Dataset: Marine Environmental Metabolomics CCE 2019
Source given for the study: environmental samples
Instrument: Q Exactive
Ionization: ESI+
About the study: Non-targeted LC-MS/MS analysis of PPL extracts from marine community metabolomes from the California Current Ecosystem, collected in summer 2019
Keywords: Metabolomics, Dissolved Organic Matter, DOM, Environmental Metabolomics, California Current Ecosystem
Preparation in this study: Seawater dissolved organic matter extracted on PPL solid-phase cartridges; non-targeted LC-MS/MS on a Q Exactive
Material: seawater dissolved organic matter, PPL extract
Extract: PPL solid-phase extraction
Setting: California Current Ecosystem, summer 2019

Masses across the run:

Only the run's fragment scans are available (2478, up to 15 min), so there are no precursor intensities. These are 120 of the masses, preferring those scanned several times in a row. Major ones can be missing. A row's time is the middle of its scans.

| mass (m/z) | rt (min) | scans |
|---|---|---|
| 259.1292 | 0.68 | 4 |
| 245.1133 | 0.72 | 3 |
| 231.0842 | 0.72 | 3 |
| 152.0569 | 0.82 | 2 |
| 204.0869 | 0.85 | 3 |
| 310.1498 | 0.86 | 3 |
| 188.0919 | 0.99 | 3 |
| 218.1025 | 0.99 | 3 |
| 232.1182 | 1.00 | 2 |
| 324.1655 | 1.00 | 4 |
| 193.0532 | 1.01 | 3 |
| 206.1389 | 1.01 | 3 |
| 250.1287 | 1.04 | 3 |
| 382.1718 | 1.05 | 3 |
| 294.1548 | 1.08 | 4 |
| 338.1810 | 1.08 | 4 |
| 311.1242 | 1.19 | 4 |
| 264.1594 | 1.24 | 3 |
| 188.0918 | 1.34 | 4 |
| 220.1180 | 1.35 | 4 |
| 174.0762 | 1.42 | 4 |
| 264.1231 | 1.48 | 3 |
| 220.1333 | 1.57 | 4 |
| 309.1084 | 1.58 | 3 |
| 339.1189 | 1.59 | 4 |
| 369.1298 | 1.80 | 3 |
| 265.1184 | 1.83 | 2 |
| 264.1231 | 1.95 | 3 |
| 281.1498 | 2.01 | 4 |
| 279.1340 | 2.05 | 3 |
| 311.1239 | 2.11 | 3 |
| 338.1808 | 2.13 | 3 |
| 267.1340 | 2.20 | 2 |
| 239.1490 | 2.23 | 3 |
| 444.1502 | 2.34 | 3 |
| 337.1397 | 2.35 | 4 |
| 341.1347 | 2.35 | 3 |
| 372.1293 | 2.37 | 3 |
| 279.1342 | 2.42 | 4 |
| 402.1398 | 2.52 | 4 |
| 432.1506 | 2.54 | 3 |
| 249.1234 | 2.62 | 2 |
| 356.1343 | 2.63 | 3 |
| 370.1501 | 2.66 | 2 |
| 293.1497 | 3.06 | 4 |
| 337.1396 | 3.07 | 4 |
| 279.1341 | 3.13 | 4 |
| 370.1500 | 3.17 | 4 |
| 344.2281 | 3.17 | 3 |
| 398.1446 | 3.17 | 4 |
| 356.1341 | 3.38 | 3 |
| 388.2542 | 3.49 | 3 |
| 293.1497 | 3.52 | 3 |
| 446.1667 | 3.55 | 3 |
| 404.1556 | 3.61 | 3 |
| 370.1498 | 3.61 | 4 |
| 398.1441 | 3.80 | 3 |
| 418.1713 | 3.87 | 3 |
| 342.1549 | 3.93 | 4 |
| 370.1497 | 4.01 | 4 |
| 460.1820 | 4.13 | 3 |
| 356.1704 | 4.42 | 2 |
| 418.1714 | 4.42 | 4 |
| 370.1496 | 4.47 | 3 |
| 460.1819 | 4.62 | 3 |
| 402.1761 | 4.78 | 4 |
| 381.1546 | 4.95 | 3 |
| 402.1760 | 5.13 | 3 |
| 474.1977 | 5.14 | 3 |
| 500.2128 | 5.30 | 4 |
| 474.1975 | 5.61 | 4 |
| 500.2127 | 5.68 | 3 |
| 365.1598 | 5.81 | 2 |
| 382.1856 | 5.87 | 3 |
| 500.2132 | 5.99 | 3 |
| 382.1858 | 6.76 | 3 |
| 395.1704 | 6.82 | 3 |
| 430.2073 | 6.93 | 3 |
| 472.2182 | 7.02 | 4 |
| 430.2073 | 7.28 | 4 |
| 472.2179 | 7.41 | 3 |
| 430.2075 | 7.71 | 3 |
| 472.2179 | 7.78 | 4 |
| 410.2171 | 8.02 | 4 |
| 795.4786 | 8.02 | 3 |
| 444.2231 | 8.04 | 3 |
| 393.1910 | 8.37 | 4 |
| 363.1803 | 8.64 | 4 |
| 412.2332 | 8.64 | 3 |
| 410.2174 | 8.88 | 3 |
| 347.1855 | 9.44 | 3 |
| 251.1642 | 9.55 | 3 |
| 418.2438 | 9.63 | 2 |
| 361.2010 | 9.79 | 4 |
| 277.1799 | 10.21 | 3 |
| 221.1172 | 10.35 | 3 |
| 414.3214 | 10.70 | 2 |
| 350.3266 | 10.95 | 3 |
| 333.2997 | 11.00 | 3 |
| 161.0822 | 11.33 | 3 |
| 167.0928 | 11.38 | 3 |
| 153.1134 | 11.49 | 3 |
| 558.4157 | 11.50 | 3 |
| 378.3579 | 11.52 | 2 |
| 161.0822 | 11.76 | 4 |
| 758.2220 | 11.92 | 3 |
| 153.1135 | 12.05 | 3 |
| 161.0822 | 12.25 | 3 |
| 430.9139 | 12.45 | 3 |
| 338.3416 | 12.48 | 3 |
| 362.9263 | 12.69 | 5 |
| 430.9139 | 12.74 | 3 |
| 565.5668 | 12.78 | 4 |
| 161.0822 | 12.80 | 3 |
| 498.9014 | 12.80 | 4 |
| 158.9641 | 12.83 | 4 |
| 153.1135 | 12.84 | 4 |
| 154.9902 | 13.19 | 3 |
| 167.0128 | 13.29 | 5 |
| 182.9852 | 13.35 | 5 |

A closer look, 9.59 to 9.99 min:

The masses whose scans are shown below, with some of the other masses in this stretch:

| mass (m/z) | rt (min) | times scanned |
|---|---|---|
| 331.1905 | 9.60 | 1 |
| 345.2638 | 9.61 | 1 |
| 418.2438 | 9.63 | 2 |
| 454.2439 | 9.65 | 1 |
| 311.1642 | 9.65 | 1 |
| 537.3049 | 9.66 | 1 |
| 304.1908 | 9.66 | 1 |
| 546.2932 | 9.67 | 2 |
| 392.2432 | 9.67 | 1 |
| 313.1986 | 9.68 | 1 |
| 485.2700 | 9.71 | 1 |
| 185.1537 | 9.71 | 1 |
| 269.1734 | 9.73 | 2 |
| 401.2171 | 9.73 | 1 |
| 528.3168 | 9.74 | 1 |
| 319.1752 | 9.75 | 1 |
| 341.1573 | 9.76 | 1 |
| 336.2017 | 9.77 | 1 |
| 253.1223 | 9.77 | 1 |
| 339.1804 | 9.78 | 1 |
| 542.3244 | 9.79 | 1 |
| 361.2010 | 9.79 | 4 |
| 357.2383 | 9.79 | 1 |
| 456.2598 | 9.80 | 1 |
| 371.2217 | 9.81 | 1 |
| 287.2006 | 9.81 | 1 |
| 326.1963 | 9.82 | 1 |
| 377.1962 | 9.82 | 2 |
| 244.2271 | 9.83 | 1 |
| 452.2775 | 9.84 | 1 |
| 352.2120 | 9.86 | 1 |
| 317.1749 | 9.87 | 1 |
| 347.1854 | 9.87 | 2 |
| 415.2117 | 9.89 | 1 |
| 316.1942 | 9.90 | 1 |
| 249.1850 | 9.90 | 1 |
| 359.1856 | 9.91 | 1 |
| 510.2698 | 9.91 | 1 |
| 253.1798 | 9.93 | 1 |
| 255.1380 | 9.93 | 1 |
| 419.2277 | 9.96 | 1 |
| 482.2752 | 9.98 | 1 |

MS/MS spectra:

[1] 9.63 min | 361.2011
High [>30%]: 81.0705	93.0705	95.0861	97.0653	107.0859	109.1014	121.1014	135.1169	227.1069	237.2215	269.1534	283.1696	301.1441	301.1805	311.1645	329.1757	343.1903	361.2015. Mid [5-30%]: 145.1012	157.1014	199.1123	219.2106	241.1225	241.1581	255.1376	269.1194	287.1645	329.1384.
The ion is C21H29O5+. (p = 1.00).
Peaks: 81.0705: C6H9+; 93.0705: C7H9+; 95.0861: C7H11+; 97.0653: C6H9O+; 107.0859: C8H11+; 109.1014: C8H13+; 121.1014: C9H13+; 135.1169: C10H15+; 145.1012: C11H13+; 157.1014: C12H13+; 199.1123: C14H15O+; 227.1069: C15H15O2+; 241.1225: C16H17O2+; 283.1696: C19H23O2+; 287.1645: C18H23O3+; 301.1441: C18H21O4+; 301.1805: C19H25O3+; 311.1645: C20H23O3+; 329.1757: C20H25O4+; 343.1903: C21H27O4+; 361.2015: C21H29O5+ (precursor)

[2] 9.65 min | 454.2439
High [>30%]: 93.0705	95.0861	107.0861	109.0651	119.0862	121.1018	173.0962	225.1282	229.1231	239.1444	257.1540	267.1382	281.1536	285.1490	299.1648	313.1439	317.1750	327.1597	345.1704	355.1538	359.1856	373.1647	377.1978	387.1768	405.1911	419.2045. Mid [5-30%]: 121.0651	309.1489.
Ion C23H36NO8+, likely [M+NH4]+ of C23H32O8; structure open. (p = 0.96).
Peaks: 93.0705: C7H9+; 95.0861: C7H11+; 107.0861: C8H11+; 109.0651: C7H9O+; 119.0862: C9H11+; 121.0651: C8H9O+; 121.1018: C9H13+; 173.0962: C12H13O+; 225.1282: C16H17O+; 229.1231: C15H17O2+; 239.1444: C17H19O+; 257.1540: C17H21O2+; 309.1489: C20H21O3+; 317.1750: C19H25O4+; 327.1597: C20H23O4+; 345.1704: C20H25O5+; 359.1856: C21H27O5+; 373.1647: C21H25O6+; 377.1978: C21H29O6+; 405.1911: C22H29O7+

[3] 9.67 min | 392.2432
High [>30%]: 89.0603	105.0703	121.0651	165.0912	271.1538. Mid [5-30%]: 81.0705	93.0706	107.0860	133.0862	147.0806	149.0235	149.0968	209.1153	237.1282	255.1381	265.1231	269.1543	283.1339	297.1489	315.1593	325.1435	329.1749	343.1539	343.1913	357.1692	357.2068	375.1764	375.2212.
Ion C22H34NO5+, likely [M+NH4]+ of C22H30O5; structure open. (p = 0.96).
Peaks: 81.0705: C6H9+; 93.0706: C7H9+; 105.0703: C8H9+; 107.0860: C8H11+; 121.0651: C8H9O+; 147.0806: C10H11O+; 149.0235: C8H5O3+; 149.0968: C10H13O+; 165.0912: C10H13O2+; 297.1489: C19H21O3+; 315.1593: C19H23O4+; 329.1749: C20H25O4+; 343.1913: C21H27O4+; 357.2068: C22H29O4+

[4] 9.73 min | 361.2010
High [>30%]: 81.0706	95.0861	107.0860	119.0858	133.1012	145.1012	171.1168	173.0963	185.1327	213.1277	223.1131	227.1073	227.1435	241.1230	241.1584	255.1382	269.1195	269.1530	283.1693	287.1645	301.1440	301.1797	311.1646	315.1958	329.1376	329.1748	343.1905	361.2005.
The ion is C21H29O5+. (p = 1.00).
Peaks: 81.0706: C6H9+; 95.0861: C7H11+; 107.0860: C8H11+; 119.0858: C9H11+; 133.1012: C10H13+; 145.1012: C11H13+; 171.1168: C13H15+; 173.0963: C12H13O+; 185.1327: C14H17+; 213.1277: C15H17O+; 227.1073: C15H15O2+; 227.1435: C16H19O+; 241.1230: C16H17O2+; 255.1382: C17H19O2+; 283.1693: C19H23O2+; 287.1645: C18H23O3+; 301.1440: C18H21O4+; 311.1646: C20H23O3+; 315.1958: C20H27O3+; 329.1748: C20H25O4+; 343.1905: C21H27O4+; 361.2005: C21H29O5+ (precursor)

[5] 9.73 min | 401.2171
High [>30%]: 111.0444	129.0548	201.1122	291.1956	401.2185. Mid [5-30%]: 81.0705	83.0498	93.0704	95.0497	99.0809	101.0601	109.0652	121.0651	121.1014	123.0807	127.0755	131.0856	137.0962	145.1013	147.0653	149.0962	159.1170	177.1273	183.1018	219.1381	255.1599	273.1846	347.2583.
The ion is C20H33O8+. (p = 0.91).
Peaks: 81.0705: C6H9+; 83.0498: C5H7O+; 93.0704: C7H9+; 95.0497: C6H7O+; 99.0809: C6H11O+; 101.0601: C5H9O2+; 109.0652: C7H9O+; 111.0444: C6H7O2+; 121.0651: C8H9O+; 121.1014: C9H13+; 123.0807: C8H11O+; 127.0755: C7H11O2+; 129.0548: C6H9O3+; 131.0856: C10H11+; 137.0962: C9H13O+; 145.1013: C11H13+; 147.0653: C6H11O4+; 149.0962: C10H13O+; 159.1170: C12H15+; 177.1273: C12H17O+; 183.1018: C10H15O3+; 201.1122: C10H17O4+; 219.1381: C14H19O2+; 255.1599: C14H23O4+; 291.1956: C18H27O3+; 401.2185: C20H33O8+ (precursor)

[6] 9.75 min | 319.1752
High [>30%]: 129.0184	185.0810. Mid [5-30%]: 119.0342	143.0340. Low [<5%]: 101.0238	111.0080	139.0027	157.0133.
Ion C15H27O7+, likely [M+H]+ of C15H26O7; structure open. (p = 0.99). Class: Carboxylic acids and derivatives.
Peaks: 101.0238: C4H5O3+; 111.0080: C5H3O3+; 119.0342: C4H7O4+; 129.0184: C5H5O4+; 143.0340: C6H7O4+; 157.0133: C6H5O5+; 185.0810: C9H13O4+
Candidates for C15H26O7 [M+H]+, with the chance of each: CCCCOC(=O)CC(O)(CC(=O)OCCCC)C(=O)OC (in silico) (0.12); CCCCOC(=O)CC(O)(CC(=O)OC)C(=O)OCCCC (in silico) (0.07); CCCCOC(CC(=O)OC)(CC(=O)OCCC)C(=O)OC (0.03); other (0.78)

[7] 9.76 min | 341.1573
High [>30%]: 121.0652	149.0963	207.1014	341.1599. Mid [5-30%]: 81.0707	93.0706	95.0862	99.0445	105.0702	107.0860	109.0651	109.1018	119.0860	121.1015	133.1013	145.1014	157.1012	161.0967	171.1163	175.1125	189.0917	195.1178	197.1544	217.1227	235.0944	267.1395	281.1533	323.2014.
Elutes with scan 6, and the two masses fit one molecule, C15H26O7, as [M+H]+ there and [M+Na]+ here. The ion is then C15H26NaO7+.
Peaks: 81.0707: C6H9+; 93.0706: C7H9+; 95.0862: C7H11+; 99.0445: C5H7O2+; 105.0702: C8H9+; 107.0860: C8H11+; 109.0651: C7H9O+; 109.1018: C8H13+; 119.0860: C9H11+; 121.0652: C8H9O+; 121.1015: C9H13+; 133.1013: C10H13+; 145.1014: C11H13+; 149.0963: C10H13O+; 157.1012: C12H13+; 161.0967: C11H13O+; 175.1125: C12H15O+; 189.0917: C12H13O2+; 197.1544: C12H21O2+; 207.1014: C12H15O3+; 217.1227: C14H17O2+; 235.0944: C11H16NaO4+; 341.1599: C15H26NaO7+ (precursor)

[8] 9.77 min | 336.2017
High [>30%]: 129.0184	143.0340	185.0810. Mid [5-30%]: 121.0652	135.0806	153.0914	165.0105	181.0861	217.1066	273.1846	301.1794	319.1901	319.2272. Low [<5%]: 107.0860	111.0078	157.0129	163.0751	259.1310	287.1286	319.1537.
Elutes with scan 6, and the two masses fit one molecule, C15H26O7, as [M+H]+ there and [M+NH4]+ here. That would make the ion C15H30NO7+.
Peaks: 107.0860: C8H11+; 111.0078: C5H3O3+; 121.0652: C8H9O+; 129.0184: C5H5O4+; 135.0806: C9H11O+; 143.0340: C6H7O4+; 153.0914: C9H13O2+; 157.0129: C6H5O5+; 163.0751: C10H11O2+; 181.0861: C10H13O3+
Candidates for C15H26O7 [M+NH4]+, with the chance of each: CCCCOC(=O)CC(O)(CC(=O)OCCCC)C(=O)OC (in silico) (0.08); CCCCOC(=O)CC(O)(CC(=O)OC)C(=O)OCCCC (in silico) (0.04); other (0.88)

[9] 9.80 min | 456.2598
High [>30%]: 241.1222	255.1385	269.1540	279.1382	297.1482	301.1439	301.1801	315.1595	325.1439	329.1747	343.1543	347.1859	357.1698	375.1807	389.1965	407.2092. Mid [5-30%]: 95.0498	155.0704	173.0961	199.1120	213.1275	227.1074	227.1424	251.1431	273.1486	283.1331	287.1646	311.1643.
Ion C23H38NO8+, likely [M+NH4]+ of C23H34O8; structure open. (p = 0.99).
Peaks: 95.0498: C6H7O+; 155.0704: C8H11O3+; 173.0961: C12H13O+; 199.1120: C14H15O+; 213.1275: C15H17O+; 227.1074: C15H15O2+; 241.1222: C16H17O2+; 311.1643: C20H23O3+; 325.1439: C20H21O4+; 329.1747: C20H25O4+; 343.1543: C20H23O5+; 347.1859: C20H27O5+; 357.1698: C21H25O5+; 375.1807: C21H27O6+; 389.1965: C22H29O6+

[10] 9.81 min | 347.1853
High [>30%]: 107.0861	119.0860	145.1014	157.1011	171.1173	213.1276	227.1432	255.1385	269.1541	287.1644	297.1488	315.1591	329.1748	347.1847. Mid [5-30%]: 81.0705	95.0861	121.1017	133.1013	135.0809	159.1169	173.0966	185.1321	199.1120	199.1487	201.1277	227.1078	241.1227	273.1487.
The ion is C20H27O5+. (p = 1.00).
Peaks: 81.0705: C6H9+; 95.0861: C7H11+; 107.0861: C8H11+; 119.0860: C9H11+; 121.1017: C9H13+; 133.1013: C10H13+; 135.0809: C9H11O+; 145.1014: C11H13+; 157.1011: C12H13+; 159.1169: C12H15+; 171.1173: C13H15+; 173.0966: C12H13O+; 185.1321: C14H17+; 199.1120: C14H15O+; 199.1487: C15H19+; 201.1277: C14H17O+; 213.1276: C15H17O+; 227.1078: C15H15O2+; 227.1432: C16H19O+; 241.1227: C16H17O2+; 255.1385: C17H19O2+; 269.1541: C18H21O2+; 273.1487: C17H21O3+; 287.1644: C18H23O3+; 297.1488: C19H21O3+; 315.1591: C19H23O4+; 329.1748: C20H25O4+; 347.1847: C20H27O5+ (precursor)

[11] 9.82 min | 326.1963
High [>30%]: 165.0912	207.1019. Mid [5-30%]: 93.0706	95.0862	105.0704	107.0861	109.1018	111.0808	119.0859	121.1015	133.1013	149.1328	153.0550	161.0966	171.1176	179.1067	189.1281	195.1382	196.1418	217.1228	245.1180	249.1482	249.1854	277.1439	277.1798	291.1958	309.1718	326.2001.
The ion is C17H28NO5+. (p = 0.92).
Peaks: 93.0706: C7H9+; 95.0862: C7H11+; 105.0704: C8H9+; 107.0861: C8H11+; 109.1018: C8H13+; 111.0808: C7H11O+; 119.0859: C9H11+; 121.1015: C9H13+; 133.1013: C10H13+; 149.1328: C11H17+; 153.0550: C8H9O3+; 161.0966: C11H13O+; 165.0912: C10H13O2+; 171.1176: C13H15+; 179.1067: C11H15O2+; 189.1281: C13H17O+; 195.1382: C12H19O2+; 207.1019: C12H15O3+; 217.1228: C14H17O2+; 245.1180: C15H17O3+; 249.1854: C16H25O2+; 277.1439: C16H21O4+; 326.2001: C17H28NO5+ (precursor)

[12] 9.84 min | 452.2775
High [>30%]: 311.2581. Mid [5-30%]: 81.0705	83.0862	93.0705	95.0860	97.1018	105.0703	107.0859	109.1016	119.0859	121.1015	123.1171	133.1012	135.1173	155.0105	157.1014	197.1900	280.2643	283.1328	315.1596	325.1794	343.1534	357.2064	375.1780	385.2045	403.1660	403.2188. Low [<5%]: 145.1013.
Level 3: LPE 16:1 | C21H42NO7P | [M+H]+.
Peaks: 81.0705: C6H9+; 83.0862: C6H11+; 93.0705: C7H9+; 95.0860: C7H11+; 97.1018: C7H13+; 105.0703: C8H9+; 107.0859: C8H11+; 109.1016: C8H13+; 119.0859: C9H11+; 121.1015: C9H13+; 123.1171: C9H15+; 133.1012: C10H13+; 135.1173: C10H15+; 145.1013: C11H13+; 155.0105: C3H8O5P+; 157.1014: C12H13+; 197.1900: C13H25O+; 280.2643: C18H34NO+; 311.2581: C19H35O3+; 325.1794: C14H30O6P+

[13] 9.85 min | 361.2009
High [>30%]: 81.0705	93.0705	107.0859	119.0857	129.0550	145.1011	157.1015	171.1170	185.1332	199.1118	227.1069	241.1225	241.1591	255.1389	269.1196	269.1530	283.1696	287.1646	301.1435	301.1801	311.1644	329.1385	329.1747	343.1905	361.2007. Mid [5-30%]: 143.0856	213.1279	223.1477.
The ion is C21H29O5+. (p = 1.00).
Peaks: 81.0705: C6H9+; 93.0705: C7H9+; 107.0859: C8H11+; 119.0857: C9H11+; 129.0550: C6H9O3+; 143.0856: C11H11+; 145.1011: C11H13+; 157.1015: C12H13+; 171.1170: C13H15+; 185.1332: C14H17+; 199.1118: C14H15O+; 213.1279: C15H17O+; 227.1069: C15H15O2+; 241.1225: C16H17O2+; 241.1591: C17H21O+; 255.1389: C17H19O2+; 283.1696: C19H23O2+; 287.1646: C18H23O3+; 301.1435: C18H21O4+; 301.1801: C19H25O3+; 311.1644: C20H23O3+; 329.1747: C20H25O4+; 343.1905: C21H27O4+; 361.2007: C21H29O5+ (precursor)

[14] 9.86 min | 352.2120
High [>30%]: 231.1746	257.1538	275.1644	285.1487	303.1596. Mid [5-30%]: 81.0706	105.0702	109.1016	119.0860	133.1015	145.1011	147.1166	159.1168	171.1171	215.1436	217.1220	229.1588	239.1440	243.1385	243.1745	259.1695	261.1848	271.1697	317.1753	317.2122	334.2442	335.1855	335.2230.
The ion is C19H30NO5+. (p = 1.00).
Peaks: 81.0706: C6H9+; 105.0702: C8H9+; 109.1016: C8H13+; 119.0860: C9H11+; 133.1015: C10H13+; 145.1011: C11H13+; 147.1166: C11H15+; 159.1168: C12H15+; 171.1171: C13H15+; 215.1436: C15H19O+; 217.1220: C14H17O2+; 229.1588: C16H21O+; 231.1746: C16H23O+; 239.1440: C17H19O+; 243.1385: C16H19O2+; 243.1745: C17H23O+; 257.1538: C17H21O2+; 259.1695: C17H23O2+; 261.1848: C17H25O2+; 271.1697: C18H23O2+; 275.1644: C17H23O3+; 285.1487: C18H21O3+; 303.1596: C18H23O4+; 317.1753: C19H25O4+; 335.1855: C19H27O5+

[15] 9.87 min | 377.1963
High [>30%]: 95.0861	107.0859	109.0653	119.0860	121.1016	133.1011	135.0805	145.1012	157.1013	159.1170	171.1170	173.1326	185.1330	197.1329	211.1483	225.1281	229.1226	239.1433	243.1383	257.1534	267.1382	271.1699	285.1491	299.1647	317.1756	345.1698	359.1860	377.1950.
Ion C21H29O6+, likely [M+H]+ of C21H28O6; structure open. (p = 0.88). Class: Prenol lipids.
Peaks: 95.0861: C7H11+; 107.0859: C8H11+; 109.0653: C7H9O+; 119.0860: C9H11+; 121.1016: C9H13+; 133.1011: C10H13+; 135.0805: C9H11O+; 145.1012: C11H13+; 157.1013: C12H13+; 159.1170: C12H15+; 171.1170: C13H15+; 173.1326: C13H17+; 185.1330: C14H17+; 197.1329: C15H17+; 211.1483: C16H19+; 225.1281: C16H17O+; 229.1226: C15H17O2+; 239.1433: C17H19O+; 243.1383: C16H19O2+; 267.1382: C18H19O2+; 271.1699: C18H23O2+; 285.1491: C18H21O3+; 299.1647: C19H23O3+; 317.1756: C19H25O4+; 345.1698: C20H25O5+; 359.1860: C21H27O5+; 377.1950: C21H29O6+ (precursor)

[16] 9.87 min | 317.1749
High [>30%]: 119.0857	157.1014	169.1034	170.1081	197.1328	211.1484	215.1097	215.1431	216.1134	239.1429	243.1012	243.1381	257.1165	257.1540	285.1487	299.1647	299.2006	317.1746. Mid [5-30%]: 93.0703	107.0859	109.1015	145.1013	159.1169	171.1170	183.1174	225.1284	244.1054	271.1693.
The ion is C19H25O4+. (p = 1.00).
Peaks: 93.0703: C7H9+; 107.0859: C8H11+; 109.1015: C8H13+; 119.0857: C9H11+; 145.1013: C11H13+; 157.1014: C12H13+; 159.1169: C12H15+; 171.1170: C13H15+; 183.1174: C14H15+; 197.1328: C15H17+; 211.1484: C16H19+; 215.1431: C15H19O+; 225.1284: C16H17O+; 239.1429: C17H19O+; 243.1381: C16H19O2+; 257.1540: C17H21O2+; 271.1693: C18H23O2+; 285.1487: C18H21O3+; 299.1647: C19H23O3+; 317.1746: C19H25O4+ (precursor)

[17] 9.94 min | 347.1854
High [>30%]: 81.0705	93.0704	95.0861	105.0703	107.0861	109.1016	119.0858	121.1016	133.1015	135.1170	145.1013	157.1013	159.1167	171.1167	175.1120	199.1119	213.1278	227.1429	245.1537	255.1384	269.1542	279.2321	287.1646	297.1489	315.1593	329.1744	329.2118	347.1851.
The ion is C20H27O5+. (p = 0.99).
Peaks: 81.0705: C6H9+; 93.0704: C7H9+; 95.0861: C7H11+; 105.0703: C8H9+; 107.0861: C8H11+; 109.1016: C8H13+; 119.0858: C9H11+; 121.1016: C9H13+; 133.1015: C10H13+; 135.1170: C10H15+; 145.1013: C11H13+; 157.1013: C12H13+; 159.1167: C12H15+; 171.1167: C13H15+; 175.1120: C12H15O+; 199.1119: C14H15O+; 213.1278: C15H17O+; 227.1429: C16H19O+; 245.1537: C16H21O2+; 255.1384: C17H19O2+; 269.1542: C18H21O2+; 287.1646: C18H23O3+; 297.1489: C19H21O3+; 315.1593: C19H23O4+; 347.1851: C20H27O5+ (precursor)

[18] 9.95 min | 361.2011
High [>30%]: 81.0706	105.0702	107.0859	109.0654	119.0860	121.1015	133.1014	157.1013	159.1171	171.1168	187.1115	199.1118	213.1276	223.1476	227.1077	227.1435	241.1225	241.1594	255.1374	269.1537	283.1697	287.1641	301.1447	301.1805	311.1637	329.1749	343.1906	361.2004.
The ion is C21H29O5+. (p = 1.00).
Peaks: 81.0706: C6H9+; 105.0702: C8H9+; 107.0859: C8H11+; 109.0654: C7H9O+; 119.0860: C9H11+; 121.1015: C9H13+; 133.1014: C10H13+; 157.1013: C12H13+; 159.1171: C12H15+; 171.1168: C13H15+; 187.1115: C13H15O+; 199.1118: C14H15O+; 213.1276: C15H17O+; 227.1077: C15H15O2+; 227.1435: C16H19O+; 241.1225: C16H17O2+; 241.1594: C17H21O+; 269.1537: C18H21O2+; 283.1697: C19H23O2+; 287.1641: C18H23O3+; 301.1447: C18H21O4+; 301.1805: C19H25O3+; 329.1749: C20H25O4+; 343.1906: C21H27O4+; 361.2004: C21H29O5+ (precursor)

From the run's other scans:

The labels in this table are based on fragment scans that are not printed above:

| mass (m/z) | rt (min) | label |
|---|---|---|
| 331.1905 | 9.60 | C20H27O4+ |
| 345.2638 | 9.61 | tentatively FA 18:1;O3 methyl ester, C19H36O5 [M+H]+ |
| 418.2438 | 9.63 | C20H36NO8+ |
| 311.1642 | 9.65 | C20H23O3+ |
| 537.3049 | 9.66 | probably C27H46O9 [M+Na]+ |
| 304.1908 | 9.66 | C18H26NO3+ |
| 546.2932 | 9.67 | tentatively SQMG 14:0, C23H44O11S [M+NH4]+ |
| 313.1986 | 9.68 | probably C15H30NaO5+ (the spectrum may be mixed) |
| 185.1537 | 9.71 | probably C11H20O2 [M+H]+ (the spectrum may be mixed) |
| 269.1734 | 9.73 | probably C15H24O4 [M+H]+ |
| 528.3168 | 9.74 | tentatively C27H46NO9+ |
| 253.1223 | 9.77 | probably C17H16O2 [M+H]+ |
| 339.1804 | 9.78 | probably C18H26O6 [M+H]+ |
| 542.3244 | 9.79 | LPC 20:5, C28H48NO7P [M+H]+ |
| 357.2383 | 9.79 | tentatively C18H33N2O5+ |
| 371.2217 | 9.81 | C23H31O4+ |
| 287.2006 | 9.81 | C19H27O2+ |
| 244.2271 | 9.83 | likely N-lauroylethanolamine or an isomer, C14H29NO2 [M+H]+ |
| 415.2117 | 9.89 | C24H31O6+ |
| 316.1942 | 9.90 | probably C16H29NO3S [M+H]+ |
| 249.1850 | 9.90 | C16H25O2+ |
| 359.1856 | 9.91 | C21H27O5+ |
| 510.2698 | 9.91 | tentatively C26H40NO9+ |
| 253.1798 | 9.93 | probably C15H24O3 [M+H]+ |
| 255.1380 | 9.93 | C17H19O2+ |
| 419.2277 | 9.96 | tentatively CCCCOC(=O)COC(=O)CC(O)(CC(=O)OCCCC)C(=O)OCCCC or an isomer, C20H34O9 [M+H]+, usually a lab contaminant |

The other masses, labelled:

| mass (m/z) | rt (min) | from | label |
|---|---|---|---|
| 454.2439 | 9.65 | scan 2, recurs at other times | probably C23H32O8 [M+NH4]+ (perhaps background, or a peak's tail) |
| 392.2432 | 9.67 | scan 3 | probably C22H30O5 [M+NH4]+ |
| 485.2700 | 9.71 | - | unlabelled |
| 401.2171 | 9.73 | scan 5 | C20H33O8+ |
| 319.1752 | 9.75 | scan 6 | probably C15H26O7 [M+H]+ |
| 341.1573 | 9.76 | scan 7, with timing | probably [M+Na]+ of the molecule that gives 319.1752 (C15H26O7) |
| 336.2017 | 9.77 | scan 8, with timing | probably [M+NH4]+ of the molecule that gives 319.1752 (C15H26O7) |
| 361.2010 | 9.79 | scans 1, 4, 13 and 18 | C21H29O5+ |
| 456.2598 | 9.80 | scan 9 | probably C23H34O8 [M+NH4]+ |
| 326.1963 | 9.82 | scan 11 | C17H28NO5+ |
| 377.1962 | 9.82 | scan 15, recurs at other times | probably C21H28O6 [M+H]+ (perhaps background, or a peak's tail) |
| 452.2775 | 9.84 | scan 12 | LPE 16:1, C21H42NO7P [M+H]+ |
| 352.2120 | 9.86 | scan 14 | C19H30NO5+ |
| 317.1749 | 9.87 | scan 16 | C19H25O4+ |
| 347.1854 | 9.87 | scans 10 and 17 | C20H27O5+ |
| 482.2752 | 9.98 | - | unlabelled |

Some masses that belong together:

- At 9.75 min, 3 masses probably come from one molecule, C15H26O7: 319.1752 [M+H]+, 341.1573 [M+Na]+ and 336.2017 [M+NH4]+.